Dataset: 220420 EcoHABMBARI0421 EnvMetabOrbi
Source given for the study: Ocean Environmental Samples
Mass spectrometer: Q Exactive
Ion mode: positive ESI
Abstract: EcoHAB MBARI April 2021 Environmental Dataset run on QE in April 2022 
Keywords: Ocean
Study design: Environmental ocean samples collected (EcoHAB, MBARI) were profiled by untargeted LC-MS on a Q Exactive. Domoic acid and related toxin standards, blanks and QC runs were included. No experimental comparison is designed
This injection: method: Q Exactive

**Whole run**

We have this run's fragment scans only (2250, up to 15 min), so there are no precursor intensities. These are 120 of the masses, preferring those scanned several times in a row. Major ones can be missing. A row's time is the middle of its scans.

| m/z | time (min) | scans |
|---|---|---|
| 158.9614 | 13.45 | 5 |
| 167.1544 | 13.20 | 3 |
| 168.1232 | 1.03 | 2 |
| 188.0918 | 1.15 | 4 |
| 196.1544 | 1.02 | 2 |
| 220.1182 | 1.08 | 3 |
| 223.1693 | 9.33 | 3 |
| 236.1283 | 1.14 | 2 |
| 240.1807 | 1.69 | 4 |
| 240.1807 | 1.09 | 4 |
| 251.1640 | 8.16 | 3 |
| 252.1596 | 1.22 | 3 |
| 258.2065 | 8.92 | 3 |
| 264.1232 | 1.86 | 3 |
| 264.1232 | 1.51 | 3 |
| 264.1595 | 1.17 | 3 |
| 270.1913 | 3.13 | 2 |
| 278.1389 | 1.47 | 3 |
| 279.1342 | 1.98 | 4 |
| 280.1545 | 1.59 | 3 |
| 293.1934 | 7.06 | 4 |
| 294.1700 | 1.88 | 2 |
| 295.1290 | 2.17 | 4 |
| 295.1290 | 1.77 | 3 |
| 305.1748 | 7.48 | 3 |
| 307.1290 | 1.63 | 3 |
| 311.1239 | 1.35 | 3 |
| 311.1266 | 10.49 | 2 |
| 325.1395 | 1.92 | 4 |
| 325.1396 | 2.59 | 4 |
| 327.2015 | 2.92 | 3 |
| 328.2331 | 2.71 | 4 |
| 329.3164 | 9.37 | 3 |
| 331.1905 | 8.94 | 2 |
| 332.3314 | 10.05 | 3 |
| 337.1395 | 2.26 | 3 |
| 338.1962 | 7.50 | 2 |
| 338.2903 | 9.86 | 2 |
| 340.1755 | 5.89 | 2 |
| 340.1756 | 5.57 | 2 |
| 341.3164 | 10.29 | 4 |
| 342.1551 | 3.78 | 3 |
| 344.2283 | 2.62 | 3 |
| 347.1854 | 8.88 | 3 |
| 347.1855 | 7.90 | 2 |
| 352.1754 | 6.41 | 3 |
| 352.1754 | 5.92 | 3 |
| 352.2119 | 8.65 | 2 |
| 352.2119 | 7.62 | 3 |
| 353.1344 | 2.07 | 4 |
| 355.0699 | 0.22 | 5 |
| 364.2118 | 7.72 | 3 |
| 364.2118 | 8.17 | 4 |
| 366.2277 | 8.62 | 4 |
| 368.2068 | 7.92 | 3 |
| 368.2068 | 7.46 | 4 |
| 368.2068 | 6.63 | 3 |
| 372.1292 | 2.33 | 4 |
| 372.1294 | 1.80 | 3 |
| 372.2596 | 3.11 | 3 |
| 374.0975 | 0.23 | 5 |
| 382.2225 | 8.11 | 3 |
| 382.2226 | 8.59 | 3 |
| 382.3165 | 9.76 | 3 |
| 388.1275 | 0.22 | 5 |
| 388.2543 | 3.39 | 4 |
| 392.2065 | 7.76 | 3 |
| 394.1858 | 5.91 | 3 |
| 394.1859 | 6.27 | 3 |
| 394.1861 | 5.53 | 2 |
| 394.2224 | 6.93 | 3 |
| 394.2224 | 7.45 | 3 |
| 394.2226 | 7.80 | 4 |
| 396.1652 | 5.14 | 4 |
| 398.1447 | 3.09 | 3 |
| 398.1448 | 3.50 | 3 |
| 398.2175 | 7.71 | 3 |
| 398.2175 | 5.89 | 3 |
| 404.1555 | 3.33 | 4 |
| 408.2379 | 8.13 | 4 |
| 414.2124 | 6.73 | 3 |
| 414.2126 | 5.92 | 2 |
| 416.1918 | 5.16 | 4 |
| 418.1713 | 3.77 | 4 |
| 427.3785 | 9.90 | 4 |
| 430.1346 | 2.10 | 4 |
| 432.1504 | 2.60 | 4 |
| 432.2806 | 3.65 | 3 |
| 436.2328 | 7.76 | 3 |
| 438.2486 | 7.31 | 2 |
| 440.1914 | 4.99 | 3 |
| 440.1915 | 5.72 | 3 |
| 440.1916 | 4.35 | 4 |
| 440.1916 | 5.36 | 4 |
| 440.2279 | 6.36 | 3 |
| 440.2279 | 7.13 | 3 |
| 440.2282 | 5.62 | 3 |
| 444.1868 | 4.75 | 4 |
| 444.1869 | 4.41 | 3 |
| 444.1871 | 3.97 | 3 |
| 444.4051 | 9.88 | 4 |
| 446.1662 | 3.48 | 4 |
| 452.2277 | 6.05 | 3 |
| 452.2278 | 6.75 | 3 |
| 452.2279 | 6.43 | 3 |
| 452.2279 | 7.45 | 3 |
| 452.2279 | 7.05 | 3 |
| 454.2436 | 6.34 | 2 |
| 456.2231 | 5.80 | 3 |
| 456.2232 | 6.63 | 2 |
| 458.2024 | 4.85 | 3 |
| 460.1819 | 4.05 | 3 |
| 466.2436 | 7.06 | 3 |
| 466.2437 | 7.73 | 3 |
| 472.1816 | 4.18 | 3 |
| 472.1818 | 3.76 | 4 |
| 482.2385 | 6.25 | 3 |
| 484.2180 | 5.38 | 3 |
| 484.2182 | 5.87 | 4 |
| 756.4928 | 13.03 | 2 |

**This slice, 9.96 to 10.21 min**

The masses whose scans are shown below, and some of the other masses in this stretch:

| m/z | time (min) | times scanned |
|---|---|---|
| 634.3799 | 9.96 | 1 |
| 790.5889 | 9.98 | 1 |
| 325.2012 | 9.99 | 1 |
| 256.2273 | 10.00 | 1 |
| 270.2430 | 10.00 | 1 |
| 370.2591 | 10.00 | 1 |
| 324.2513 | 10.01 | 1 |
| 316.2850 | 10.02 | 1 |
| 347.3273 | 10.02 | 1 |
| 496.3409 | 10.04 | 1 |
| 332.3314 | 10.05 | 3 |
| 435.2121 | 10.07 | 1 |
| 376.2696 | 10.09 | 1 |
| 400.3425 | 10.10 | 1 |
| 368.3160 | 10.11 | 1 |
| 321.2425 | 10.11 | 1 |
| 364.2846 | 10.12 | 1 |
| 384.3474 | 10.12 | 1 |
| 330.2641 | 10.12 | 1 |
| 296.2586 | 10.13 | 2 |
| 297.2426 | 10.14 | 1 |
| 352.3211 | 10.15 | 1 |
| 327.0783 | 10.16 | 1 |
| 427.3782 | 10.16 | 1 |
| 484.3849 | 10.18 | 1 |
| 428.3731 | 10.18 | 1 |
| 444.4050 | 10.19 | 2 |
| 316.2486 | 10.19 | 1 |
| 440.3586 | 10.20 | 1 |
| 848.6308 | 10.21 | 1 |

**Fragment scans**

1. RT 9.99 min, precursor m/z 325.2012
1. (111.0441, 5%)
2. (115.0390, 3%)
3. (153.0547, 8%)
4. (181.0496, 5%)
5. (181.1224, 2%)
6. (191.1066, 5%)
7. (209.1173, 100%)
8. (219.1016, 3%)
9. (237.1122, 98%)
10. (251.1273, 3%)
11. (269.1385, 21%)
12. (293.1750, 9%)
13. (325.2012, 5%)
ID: Best ion formula, uncertain: C18H29O5+. Estimated probability 0.84.
Annotated peaks:
325.2012 C18H29O5+ precursor
293.1750 C17H25O4+
269.1385 C14H21O5+
237.1122 C13H17O4+
209.1173 C12H17O3+
191.1066 C12H15O2+
181.0496 C9H9O4+
153.0547 C8H9O3+
111.0441 C6H7O2+

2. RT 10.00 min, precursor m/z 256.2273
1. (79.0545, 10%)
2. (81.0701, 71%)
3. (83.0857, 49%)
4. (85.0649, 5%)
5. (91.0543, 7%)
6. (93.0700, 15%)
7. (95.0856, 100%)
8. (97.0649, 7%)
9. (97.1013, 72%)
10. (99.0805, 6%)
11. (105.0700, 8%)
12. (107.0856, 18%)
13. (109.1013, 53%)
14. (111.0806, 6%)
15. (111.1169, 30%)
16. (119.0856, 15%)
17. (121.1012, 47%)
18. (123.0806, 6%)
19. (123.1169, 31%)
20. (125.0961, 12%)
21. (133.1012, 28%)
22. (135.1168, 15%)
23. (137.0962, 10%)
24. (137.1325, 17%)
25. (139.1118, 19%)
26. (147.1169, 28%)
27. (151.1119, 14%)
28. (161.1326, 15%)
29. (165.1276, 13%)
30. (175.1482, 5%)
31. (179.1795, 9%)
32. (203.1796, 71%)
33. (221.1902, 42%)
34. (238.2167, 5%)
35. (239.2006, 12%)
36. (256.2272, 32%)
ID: The ion is C15H30NO2+. Estimated probability 0.99.
Annotated peaks:
256.2272 C15H30NO2+ precursor
239.2006 C15H27O2+
238.2167 C15H28NO+
221.1902 C15H25O+
203.1796 C15H23+
179.1795 C13H23+
175.1482 C13H19+
161.1326 C12H17+
139.1118 C9H15O+
137.1325 C10H17+
137.0962 C9H13O+
135.1168 C10H15+
133.1012 C10H13+
125.0961 C8H13O+
123.1169 C9H15+
123.0806 C8H11O+
121.1012 C9H13+
119.0856 C9H11+
111.1169 C8H15+
111.0806 C7H11O+
109.1013 C8H13+
107.0856 C8H11+
105.0700 C8H9+
99.0805 C6H11O+
97.1013 C7H13+
97.0649 C6H9O+
95.0856 C7H11+
93.0700 C7H9+
91.0543 C7H7+
85.0649 C5H9O+
83.0857 C6H11+
81.0701 C6H9+
79.0545 C6H7+

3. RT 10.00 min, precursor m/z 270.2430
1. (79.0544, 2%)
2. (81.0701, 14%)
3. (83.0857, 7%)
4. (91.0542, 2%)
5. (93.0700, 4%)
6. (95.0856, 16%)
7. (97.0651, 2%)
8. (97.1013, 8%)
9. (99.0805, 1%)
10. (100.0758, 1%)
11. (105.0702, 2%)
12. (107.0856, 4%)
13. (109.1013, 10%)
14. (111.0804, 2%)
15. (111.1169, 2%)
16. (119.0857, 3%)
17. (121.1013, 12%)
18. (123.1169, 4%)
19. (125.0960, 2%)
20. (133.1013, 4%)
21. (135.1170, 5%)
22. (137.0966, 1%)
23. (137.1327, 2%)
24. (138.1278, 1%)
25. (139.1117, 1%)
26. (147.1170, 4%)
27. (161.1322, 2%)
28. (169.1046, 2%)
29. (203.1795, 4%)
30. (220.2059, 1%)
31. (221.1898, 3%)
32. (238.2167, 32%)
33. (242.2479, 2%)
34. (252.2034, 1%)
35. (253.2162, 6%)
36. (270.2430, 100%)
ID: The ion is C16H32NO2+. Estimated probability 1.00.
Annotated peaks:
270.2430 C16H32NO2+ precursor
253.2162 C16H29O2+
242.2479 C15H32NO+
238.2167 C15H28NO+
221.1898 C15H25O+
220.2059 C15H26N+
203.1795 C15H23+
147.1170 C11H15+
137.1327 C10H17+
135.1170 C10H15+
133.1013 C10H13+
125.0960 C8H13O+
123.1169 C9H15+
121.1013 C9H13+
119.0857 C9H11+
111.1169 C8H15+
111.0804 C7H11O+
109.1013 C8H13+
107.0856 C8H11+
105.0702 C8H9+
100.0758 C5H10NO+
97.1013 C7H13+
97.0651 C6H9O+
95.0856 C7H11+
93.0700 C7H9+
91.0542 C7H7+
83.0857 C6H11+
81.0701 C6H9+
79.0544 C6H7+

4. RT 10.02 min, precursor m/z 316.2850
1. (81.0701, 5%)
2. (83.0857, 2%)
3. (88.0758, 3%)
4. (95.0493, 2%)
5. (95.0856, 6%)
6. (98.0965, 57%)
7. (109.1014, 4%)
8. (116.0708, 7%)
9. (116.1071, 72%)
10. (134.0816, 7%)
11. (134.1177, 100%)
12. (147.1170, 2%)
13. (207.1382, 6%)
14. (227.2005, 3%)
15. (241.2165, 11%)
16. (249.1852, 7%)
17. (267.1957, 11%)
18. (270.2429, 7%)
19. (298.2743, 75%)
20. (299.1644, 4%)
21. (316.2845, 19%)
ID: Likely N,N-bis(2-hydroxypropyl)dodecanamide, CCCCCCCCCCCC(=O)N(CC(C)O)CC(C)O or a close isomer (C18H37NO3, [M+H]+). Estimated probability 0.74. Class: Fatty Acyls.
Annotated peaks:
316.2845 C18H38NO3+ precursor
298.2743 C18H36NO2+
270.2429 C16H32NO2+
241.2165 C15H29O2+
134.1177 C6H16NO2+
134.0816 C5H12NO3+
116.1071 C6H14NO+
116.0708 C5H10NO2+
98.0965 C6H12N+
95.0856 C7H11+
81.0701 C6H9+

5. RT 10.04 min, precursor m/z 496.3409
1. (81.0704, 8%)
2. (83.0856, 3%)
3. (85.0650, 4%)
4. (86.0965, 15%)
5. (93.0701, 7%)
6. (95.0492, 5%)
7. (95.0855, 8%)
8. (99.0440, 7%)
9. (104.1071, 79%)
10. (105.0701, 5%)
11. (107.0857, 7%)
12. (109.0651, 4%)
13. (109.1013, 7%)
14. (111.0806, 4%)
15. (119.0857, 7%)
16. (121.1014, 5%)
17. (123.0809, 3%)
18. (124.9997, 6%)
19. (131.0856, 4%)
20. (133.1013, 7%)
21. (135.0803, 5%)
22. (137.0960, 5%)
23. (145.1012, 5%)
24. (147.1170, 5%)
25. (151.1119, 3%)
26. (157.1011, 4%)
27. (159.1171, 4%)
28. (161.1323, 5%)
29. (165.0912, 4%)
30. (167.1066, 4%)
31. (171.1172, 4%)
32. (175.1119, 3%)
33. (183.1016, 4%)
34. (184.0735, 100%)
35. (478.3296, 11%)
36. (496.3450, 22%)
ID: LPC 16:0, C24H50NO7P, [M+H]+; lysophosphatidylcholine by its class-specific fragments. The spectrum gives chain length, not branching or attachment site.
Annotated peaks:
496.3450 C24H51NO7P+ precursor
478.3296 C24H49NO6P+
184.0735 C5H15NO4P+
165.0912 C10H13O2+
161.1323 C12H17+
159.1171 C12H15+
157.1011 C12H13+
147.1170 C11H15+
145.1012 C11H13+
137.0960 C9H13O+
135.0803 C9H11O+
133.1013 C10H13+
124.9997 C2H6O4P+
121.1014 C9H13+
119.0857 C9H11+
109.1013 C8H13+
109.0651 C7H9O+
107.0857 C8H11+
105.0701 C8H9+
104.1071 C5H14NO+
99.0440 C5H7O2+
95.0855 C7H11+
95.0492 C6H7O+
93.0701 C7H9+
86.0965 C5H12N+
81.0704 C6H9+

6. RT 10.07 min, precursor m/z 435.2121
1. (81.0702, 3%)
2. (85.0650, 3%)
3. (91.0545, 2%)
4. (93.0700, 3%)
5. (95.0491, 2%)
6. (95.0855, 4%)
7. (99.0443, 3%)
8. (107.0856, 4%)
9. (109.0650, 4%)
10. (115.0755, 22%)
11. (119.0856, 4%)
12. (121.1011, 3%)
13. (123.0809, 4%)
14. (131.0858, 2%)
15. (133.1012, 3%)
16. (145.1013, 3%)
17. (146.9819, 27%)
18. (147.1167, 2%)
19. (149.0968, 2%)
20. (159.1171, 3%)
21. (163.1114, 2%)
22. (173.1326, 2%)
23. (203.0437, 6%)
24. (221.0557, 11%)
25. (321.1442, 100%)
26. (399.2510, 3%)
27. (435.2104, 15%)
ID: C18H37NaO8P+; most likely C18H37O8P as [M+Na]+. No structure assigned. Estimated probability 0.93.
Annotated peaks:
435.2104 C18H37NaO8P+ precursor
321.1442 C12H27NaO6P+
221.0557 C6H15NaO5P+
203.0437 C6H13NaO4P+
146.9819 C2H5NaO4P+
123.0809 C8H11O+
115.0755 C6H11O2+
Chance of each structure for C18H37O8P [M+Na]+:
bis(2-butoxyethyl) 2-(4-oxobutoxy)ethyl phosphate, CCCCOCCOP(=O)(OCCOCCCC)OCCOCCCC=O (0.11)
CCCCOCCOP(=O)(OCCOCCCC)OCCOC(=O)CCC (in silico) (0.08)
CCCCOCCOP(=O)(OCCOCCCC)OCCOC(=O)C(C)C (in silico) (0.03)
something else (0.78)

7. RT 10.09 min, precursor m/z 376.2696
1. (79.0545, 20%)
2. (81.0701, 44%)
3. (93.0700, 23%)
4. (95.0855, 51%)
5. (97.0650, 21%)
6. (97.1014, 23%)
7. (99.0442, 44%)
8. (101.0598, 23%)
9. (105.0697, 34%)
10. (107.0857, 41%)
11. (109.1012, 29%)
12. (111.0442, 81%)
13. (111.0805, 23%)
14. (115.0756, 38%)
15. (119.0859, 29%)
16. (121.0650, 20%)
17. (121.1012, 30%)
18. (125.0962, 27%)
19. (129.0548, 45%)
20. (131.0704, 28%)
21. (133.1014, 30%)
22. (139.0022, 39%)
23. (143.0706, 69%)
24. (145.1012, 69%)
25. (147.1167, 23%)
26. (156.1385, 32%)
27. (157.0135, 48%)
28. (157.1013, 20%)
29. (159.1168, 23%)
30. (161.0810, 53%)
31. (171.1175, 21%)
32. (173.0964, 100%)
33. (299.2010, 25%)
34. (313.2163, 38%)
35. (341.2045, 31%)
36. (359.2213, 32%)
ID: Best ion formula, uncertain: C19H38NO6+. Estimated probability 0.57.
Annotated peaks:
173.0964 C12H13O+
171.1175 C13H15+
161.0810 C7H13O4+
159.1168 C12H15+
157.1013 C12H13+
157.0135 C6H5O5+
156.1385 C9H18NO+
147.1167 C11H15+
145.1012 C11H13+
143.0706 C7H11O3+
133.1014 C10H13+
131.0704 C6H11O3+
129.0548 C6H9O3+
125.0962 C8H13O+
121.1012 C9H13+
121.0650 C8H9O+
119.0859 C9H11+
115.0756 C6H11O2+
111.0805 C7H11O+
111.0442 C6H7O2+
109.1012 C8H13+
107.0857 C8H11+
105.0697 C8H9+
101.0598 C5H9O2+
99.0442 C5H7O2+
97.1014 C7H13+
97.0650 C6H9O+
95.0855 C7H11+
93.0700 C7H9+
81.0701 C6H9+
79.0545 C6H7+

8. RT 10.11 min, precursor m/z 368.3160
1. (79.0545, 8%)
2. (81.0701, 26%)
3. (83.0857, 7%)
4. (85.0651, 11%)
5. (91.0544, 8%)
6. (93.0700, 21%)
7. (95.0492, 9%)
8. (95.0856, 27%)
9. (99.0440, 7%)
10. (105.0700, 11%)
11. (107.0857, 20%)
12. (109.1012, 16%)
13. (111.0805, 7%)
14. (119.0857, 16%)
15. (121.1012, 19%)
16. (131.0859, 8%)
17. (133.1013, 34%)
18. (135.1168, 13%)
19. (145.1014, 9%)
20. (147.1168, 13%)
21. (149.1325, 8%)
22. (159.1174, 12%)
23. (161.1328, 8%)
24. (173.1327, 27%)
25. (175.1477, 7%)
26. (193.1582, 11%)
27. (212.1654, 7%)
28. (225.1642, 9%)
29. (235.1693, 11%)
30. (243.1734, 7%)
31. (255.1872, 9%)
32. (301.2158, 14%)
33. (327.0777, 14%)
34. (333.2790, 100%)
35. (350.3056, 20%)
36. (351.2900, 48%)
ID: The ion is C22H42NO3+. Estimated probability 1.00.
Annotated peaks:
351.2900 C22H39O3+
350.3056 C22H40NO2+
333.2790 C22H37O2+
212.1654 C12H22NO2+
193.1582 C13H21O+
175.1477 C13H19+
173.1327 C13H17+
161.1328 C12H17+
159.1174 C12H15+
149.1325 C11H17+
147.1168 C11H15+
145.1014 C11H13+
135.1168 C10H15+
133.1013 C10H13+
131.0859 C10H11+
121.1012 C9H13+
119.0857 C9H11+
111.0805 C7H11O+
109.1012 C8H13+
107.0857 C8H11+
105.0700 C8H9+
99.0440 C5H7O2+
95.0856 C7H11+
95.0492 C6H7O+
93.0700 C7H9+
91.0544 C7H7+
85.0651 C5H9O+
83.0857 C6H11+
81.0701 C6H9+
79.0545 C6H7+

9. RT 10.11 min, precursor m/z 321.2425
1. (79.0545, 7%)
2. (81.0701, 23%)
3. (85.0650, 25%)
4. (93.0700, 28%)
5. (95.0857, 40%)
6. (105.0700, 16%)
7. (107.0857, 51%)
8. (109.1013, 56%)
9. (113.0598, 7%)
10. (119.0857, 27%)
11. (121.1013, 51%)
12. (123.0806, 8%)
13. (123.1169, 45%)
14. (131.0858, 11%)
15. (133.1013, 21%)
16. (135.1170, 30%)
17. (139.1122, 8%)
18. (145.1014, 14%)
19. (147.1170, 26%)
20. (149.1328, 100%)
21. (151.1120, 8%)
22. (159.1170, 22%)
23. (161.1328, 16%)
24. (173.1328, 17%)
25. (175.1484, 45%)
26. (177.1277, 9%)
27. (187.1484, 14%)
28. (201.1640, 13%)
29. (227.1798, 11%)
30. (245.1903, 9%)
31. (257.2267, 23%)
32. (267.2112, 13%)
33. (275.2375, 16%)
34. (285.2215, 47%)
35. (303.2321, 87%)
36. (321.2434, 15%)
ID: The ion is C20H33O3+. Estimated probability 1.00.
Annotated peaks:
321.2434 C20H33O3+ precursor
303.2321 C20H31O2+
285.2215 C20H29O+
275.2375 C19H31O+
267.2112 C20H27+
257.2267 C19H29+
245.1903 C17H25O+
227.1798 C17H23+
201.1640 C15H21+
187.1484 C14H19+
177.1277 C12H17O+
175.1484 C13H19+
173.1328 C13H17+
161.1328 C12H17+
159.1170 C12H15+
151.1120 C10H15O+
149.1328 C11H17+
147.1170 C11H15+
145.1014 C11H13+
139.1122 C9H15O+
135.1170 C10H15+
133.1013 C10H13+
131.0858 C10H11+
123.1169 C9H15+
123.0806 C8H11O+
121.1013 C9H13+
119.0857 C9H11+
113.0598 C6H9O2+
109.1013 C8H13+
107.0857 C8H11+
105.0700 C8H9+
95.0857 C7H11+
93.0700 C7H9+
85.0650 C5H9O+
81.0701 C6H9+
79.0545 C6H7+

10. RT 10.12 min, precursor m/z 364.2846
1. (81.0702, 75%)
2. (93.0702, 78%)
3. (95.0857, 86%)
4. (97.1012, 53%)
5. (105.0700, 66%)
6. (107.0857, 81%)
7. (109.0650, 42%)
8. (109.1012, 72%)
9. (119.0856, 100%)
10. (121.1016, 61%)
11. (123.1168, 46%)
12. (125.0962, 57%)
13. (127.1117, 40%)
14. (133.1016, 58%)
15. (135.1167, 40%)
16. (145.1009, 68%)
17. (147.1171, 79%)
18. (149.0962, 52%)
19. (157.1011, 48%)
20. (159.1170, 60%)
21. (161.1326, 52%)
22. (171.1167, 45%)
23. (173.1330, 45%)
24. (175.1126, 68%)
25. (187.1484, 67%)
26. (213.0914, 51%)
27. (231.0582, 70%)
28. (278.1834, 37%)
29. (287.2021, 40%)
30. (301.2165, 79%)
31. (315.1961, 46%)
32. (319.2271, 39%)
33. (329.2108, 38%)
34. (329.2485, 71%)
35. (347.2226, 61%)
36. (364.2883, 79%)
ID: C22H38NO3+; most likely C22H34O3 as [M+NH4]+. No structure assigned. Estimated probability 0.92.
Annotated peaks:
364.2883 C22H38NO3+ precursor
329.2485 C22H33O2+
319.2271 C20H31O3+
301.2165 C20H29O2+
187.1484 C14H19+
175.1126 C12H15O+
173.1330 C13H17+
171.1167 C13H15+
161.1326 C12H17+
159.1170 C12H15+
157.1011 C12H13+
149.0962 C10H13O+
147.1171 C11H15+
145.1009 C11H13+
135.1167 C10H15+
133.1016 C10H13+
127.1117 C8H15O+
125.0962 C8H13O+
123.1168 C9H15+
121.1016 C9H13+
119.0856 C9H11+
109.1012 C8H13+
109.0650 C7H9O+
107.0857 C8H11+
105.0700 C8H9+
97.1012 C7H13+
95.0857 C7H11+
93.0702 C7H9+
81.0702 C6H9+

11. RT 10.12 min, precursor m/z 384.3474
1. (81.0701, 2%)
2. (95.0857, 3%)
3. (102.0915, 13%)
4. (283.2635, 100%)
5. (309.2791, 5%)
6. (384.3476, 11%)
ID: Best ion formula, uncertain: C23H46NO3+. Estimated probability 0.85.
Annotated peaks:
384.3476 C23H46NO3+ precursor
309.2791 C20H37O2+
283.2635 C18H35O2+
102.0915 C5H12NO+
Chance of each structure for C23H45NO3 [M+H]+:
2-[2-hydroxyethyl(methyl)amino]ethyl (Z)-octadec-9-enoate, CCCCCCCCC=CCCCCCCCC(=O)OCCN(C)CCO (0.10)
Serinolamide A, CCCCCCCCCCCCCC=CCCC(=O)N(C)C(CO)COC (0.03)
something else (0.87)

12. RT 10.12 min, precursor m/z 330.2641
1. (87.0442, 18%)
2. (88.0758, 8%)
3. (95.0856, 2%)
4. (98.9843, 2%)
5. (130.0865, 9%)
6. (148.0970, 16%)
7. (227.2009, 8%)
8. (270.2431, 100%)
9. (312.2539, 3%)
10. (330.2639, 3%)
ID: Tentatively 2-[dodecanoyl(2-hydroxyethyl)amino]ethyl acetate, CCCCCCCCCCCC(=O)N(CCO)CCOC(C)=O or a related isomer (C18H35NO4, [M+H]+). Estimated probability 0.53.
Annotated peaks:
330.2639 C18H36NO4+ precursor
270.2431 C16H32NO2+
227.2009 C14H27O2+
148.0970 C6H14NO3+
130.0865 C6H12NO2+
88.0758 C4H10NO+
87.0442 C4H7O2+

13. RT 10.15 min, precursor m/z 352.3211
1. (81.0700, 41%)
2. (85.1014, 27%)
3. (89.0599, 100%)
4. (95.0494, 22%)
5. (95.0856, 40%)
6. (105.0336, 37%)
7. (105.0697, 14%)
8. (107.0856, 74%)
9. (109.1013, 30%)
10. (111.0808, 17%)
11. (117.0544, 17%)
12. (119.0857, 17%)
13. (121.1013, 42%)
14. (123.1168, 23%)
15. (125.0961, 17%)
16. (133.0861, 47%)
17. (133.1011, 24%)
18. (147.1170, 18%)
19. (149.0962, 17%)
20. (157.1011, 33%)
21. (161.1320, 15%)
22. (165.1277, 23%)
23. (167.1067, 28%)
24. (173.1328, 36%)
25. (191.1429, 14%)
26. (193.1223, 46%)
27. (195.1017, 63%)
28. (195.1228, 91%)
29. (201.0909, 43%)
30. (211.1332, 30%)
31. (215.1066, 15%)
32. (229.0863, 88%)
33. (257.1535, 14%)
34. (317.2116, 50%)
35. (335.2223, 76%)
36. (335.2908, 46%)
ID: Best ion formula, uncertain: C22H42NO2+. Estimated probability 0.85.
Annotated peaks:
193.1223 C12H17O2+
191.1429 C13H19O+
173.1328 C13H17+
167.1067 C10H15O2+
165.1277 C11H17O+
161.1320 C12H17+
157.1011 C12H13+
149.0962 C10H13O+
147.1170 C11H15+
133.1011 C10H13+
125.0961 C8H13O+
123.1168 C9H15+
121.1013 C9H13+
119.0857 C9H11+
111.0808 C7H11O+
109.1013 C8H13+
107.0856 C8H11+
105.0697 C8H9+
105.0336 C7H5O+
95.0856 C7H11+
95.0494 C6H7O+
85.1014 C6H13+
81.0700 C6H9+

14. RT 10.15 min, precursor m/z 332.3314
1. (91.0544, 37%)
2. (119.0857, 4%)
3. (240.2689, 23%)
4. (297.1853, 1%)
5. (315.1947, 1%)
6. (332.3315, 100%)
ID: The ion is C23H42N+. Estimated probability 1.00.
Annotated peaks:
332.3315 C23H42N+ precursor
240.2689 C16H34N+
119.0857 C9H11+
91.0544 C7H7+

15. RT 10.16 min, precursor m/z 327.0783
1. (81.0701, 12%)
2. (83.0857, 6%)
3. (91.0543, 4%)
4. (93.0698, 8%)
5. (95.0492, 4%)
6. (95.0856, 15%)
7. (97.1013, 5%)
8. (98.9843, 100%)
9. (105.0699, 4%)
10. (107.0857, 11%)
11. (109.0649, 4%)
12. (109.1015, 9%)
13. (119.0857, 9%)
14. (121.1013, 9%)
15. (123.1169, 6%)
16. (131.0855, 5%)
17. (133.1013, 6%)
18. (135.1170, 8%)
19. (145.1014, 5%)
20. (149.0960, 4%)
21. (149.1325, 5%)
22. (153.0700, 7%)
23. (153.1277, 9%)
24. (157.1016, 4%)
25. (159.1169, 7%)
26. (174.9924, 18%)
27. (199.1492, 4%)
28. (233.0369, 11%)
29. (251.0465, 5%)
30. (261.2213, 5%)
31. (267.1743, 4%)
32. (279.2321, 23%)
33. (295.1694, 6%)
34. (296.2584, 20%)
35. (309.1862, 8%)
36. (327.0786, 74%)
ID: Fragments with one fitting formula: 131.0855 C10H11+, 123.1169 C9H15+, 121.1013 C9H13+, 119.0857 C9H11+, 109.1015 C8H13+, 107.0857 C8H11+, 97.1013 C7H13+, 95.0856 C7H11+, 93.0698 C7H9+, 83.0857 C6H11+, 81.0701 C6H9+. Tentative formulas, best first: C18H16O4P+ 0.39; C19H16ClO3+ 0.13.

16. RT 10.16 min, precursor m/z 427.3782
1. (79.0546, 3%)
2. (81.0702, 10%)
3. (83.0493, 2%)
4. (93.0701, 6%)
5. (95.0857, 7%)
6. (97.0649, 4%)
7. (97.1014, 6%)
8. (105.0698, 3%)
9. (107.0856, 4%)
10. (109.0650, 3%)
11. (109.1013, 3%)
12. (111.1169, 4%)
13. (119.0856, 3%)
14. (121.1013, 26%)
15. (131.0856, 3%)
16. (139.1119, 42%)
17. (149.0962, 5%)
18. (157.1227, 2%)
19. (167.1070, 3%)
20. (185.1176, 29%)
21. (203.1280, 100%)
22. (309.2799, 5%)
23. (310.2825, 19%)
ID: C26H51O4+; most likely C26H50O4 as [M+H]+. No structure assigned. Estimated probability 0.97.
Annotated peaks:
309.2799 C20H37O2+
203.1280 C10H19O4+
185.1176 C10H17O3+
149.0962 C10H13O+
139.1119 C9H15O+
121.1013 C9H13+
107.0856 C8H11+
97.1014 C7H13+
97.0649 C6H9O+
95.0857 C7H11+
93.0701 C7H9+
81.0702 C6H9+
Chance of each structure for C26H50O4 [M+H]+:
bis (2ethylhexyl) sebacate, CCCCC(CC)COC(=O)CCCCCCCCC(=O)OCC(CC)CCCC (0.23)
Dioctyl sebacate, CCCCCCCCOC(=O)CCCCCCCCC(=O)OCCCCCCCC (0.09)
10-O-(2-ethylhexyl) 1-O-octyl decanedioate, CCCCCCCCOC(=O)CCCCCCCCC(=O)OCC(CC)CCCC (0.05)
bis(6-methylheptyl) decanedioate, CC(C)CCCCCOC(=O)CCCCCCCCC(=O)OCCCCCC(C)C (0.04)
something else (0.59)

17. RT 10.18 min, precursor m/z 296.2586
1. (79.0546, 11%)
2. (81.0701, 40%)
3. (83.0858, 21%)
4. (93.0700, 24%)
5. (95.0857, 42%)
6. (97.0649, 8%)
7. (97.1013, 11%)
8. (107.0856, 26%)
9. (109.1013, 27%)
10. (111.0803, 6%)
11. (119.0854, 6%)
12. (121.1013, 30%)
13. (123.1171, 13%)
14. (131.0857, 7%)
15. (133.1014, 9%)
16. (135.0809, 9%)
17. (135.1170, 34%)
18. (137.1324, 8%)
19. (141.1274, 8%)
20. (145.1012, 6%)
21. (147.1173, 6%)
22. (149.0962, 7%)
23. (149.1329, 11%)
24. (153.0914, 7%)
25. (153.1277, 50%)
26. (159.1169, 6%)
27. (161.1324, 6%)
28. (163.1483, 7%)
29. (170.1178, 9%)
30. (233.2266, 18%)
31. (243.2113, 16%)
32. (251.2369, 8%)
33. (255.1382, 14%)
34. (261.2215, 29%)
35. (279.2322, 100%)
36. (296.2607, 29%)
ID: The ion is C18H34NO2+. Estimated probability 1.00.
Annotated peaks:
296.2607 C18H34NO2+ precursor
279.2322 C18H31O2+
261.2215 C18H29O+
251.2369 C17H31O+
243.2113 C18H27+
233.2266 C17H29+
170.1178 C9H16NO2+
163.1483 C12H19+
161.1324 C12H17+
159.1169 C12H15+
153.1277 C10H17O+
153.0914 C9H13O2+
149.1329 C11H17+
149.0962 C10H13O+
147.1173 C11H15+
145.1012 C11H13+
141.1274 C9H17O+
137.1324 C10H17+
135.1170 C10H15+
135.0809 C9H11O+
133.1014 C10H13+
131.0857 C10H11+
123.1171 C9H15+
121.1013 C9H13+
119.0854 C9H11+
111.0803 C7H11O+
109.1013 C8H13+
107.0856 C8H11+
97.1013 C7H13+
97.0649 C6H9O+
95.0857 C7H11+
93.0700 C7H9+
83.0858 C6H11+
81.0701 C6H9+
79.0546 C6H7+

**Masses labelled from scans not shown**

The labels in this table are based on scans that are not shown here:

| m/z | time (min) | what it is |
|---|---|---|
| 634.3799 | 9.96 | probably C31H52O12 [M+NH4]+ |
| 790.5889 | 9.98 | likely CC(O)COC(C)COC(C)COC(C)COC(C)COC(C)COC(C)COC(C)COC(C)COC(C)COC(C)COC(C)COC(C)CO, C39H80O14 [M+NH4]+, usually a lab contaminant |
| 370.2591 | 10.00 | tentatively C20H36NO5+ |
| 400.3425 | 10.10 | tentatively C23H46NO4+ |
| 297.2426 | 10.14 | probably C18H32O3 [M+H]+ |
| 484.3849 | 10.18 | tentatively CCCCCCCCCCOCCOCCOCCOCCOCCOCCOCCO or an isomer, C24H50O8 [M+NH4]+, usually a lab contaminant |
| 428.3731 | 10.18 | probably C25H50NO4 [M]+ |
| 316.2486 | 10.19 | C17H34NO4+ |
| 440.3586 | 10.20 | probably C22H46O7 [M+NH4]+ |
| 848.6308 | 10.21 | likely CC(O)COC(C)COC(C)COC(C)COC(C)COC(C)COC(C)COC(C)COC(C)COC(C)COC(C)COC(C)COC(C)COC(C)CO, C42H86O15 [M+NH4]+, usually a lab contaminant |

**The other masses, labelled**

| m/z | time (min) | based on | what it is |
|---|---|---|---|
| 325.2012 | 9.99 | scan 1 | tentatively C18H29O5+ |
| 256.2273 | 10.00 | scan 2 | C15H30NO2+ |
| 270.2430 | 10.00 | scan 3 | C16H32NO2+ |
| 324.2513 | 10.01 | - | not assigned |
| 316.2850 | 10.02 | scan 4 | likely N,N-bis(2-hydroxypropyl)dodecanamide or an isomer, C18H37NO3 [M+H]+, usually a lab contaminant |
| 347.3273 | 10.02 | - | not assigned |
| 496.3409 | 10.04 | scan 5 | LPC 16:0, C24H50NO7P [M+H]+ |
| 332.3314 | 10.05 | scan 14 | C23H42N+ |
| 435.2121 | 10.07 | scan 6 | probably C18H37O8P [M+Na]+ |
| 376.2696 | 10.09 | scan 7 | tentatively C19H38NO6+ |
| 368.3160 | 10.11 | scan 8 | C22H42NO3+ |
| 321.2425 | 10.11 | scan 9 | C20H33O3+ |
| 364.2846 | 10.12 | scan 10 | probably C22H34O3 [M+NH4]+ |
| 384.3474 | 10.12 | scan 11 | tentatively C23H46NO3+ |
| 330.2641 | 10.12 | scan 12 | tentatively 2-[dodecanoyl(2-hydroxyethyl)amino]ethyl acetate or an isomer, C18H35NO4 [M+H]+, usually a lab contaminant |
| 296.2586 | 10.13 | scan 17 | C18H34NO2+ |
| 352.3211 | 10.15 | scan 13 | tentatively C22H42NO2+ |
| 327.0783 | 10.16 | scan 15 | not assigned |
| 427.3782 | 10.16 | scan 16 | probably C26H50O4 [M+H]+ |
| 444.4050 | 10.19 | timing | probably [M+NH4]+ of the molecule that gives 427.3782 (C26H50O4) |

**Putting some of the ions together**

- At 10.16 min, 2 masses probably come from one molecule, C26H50O4: 427.3782 [M+H]+ and 444.4050 [M+NH4]+.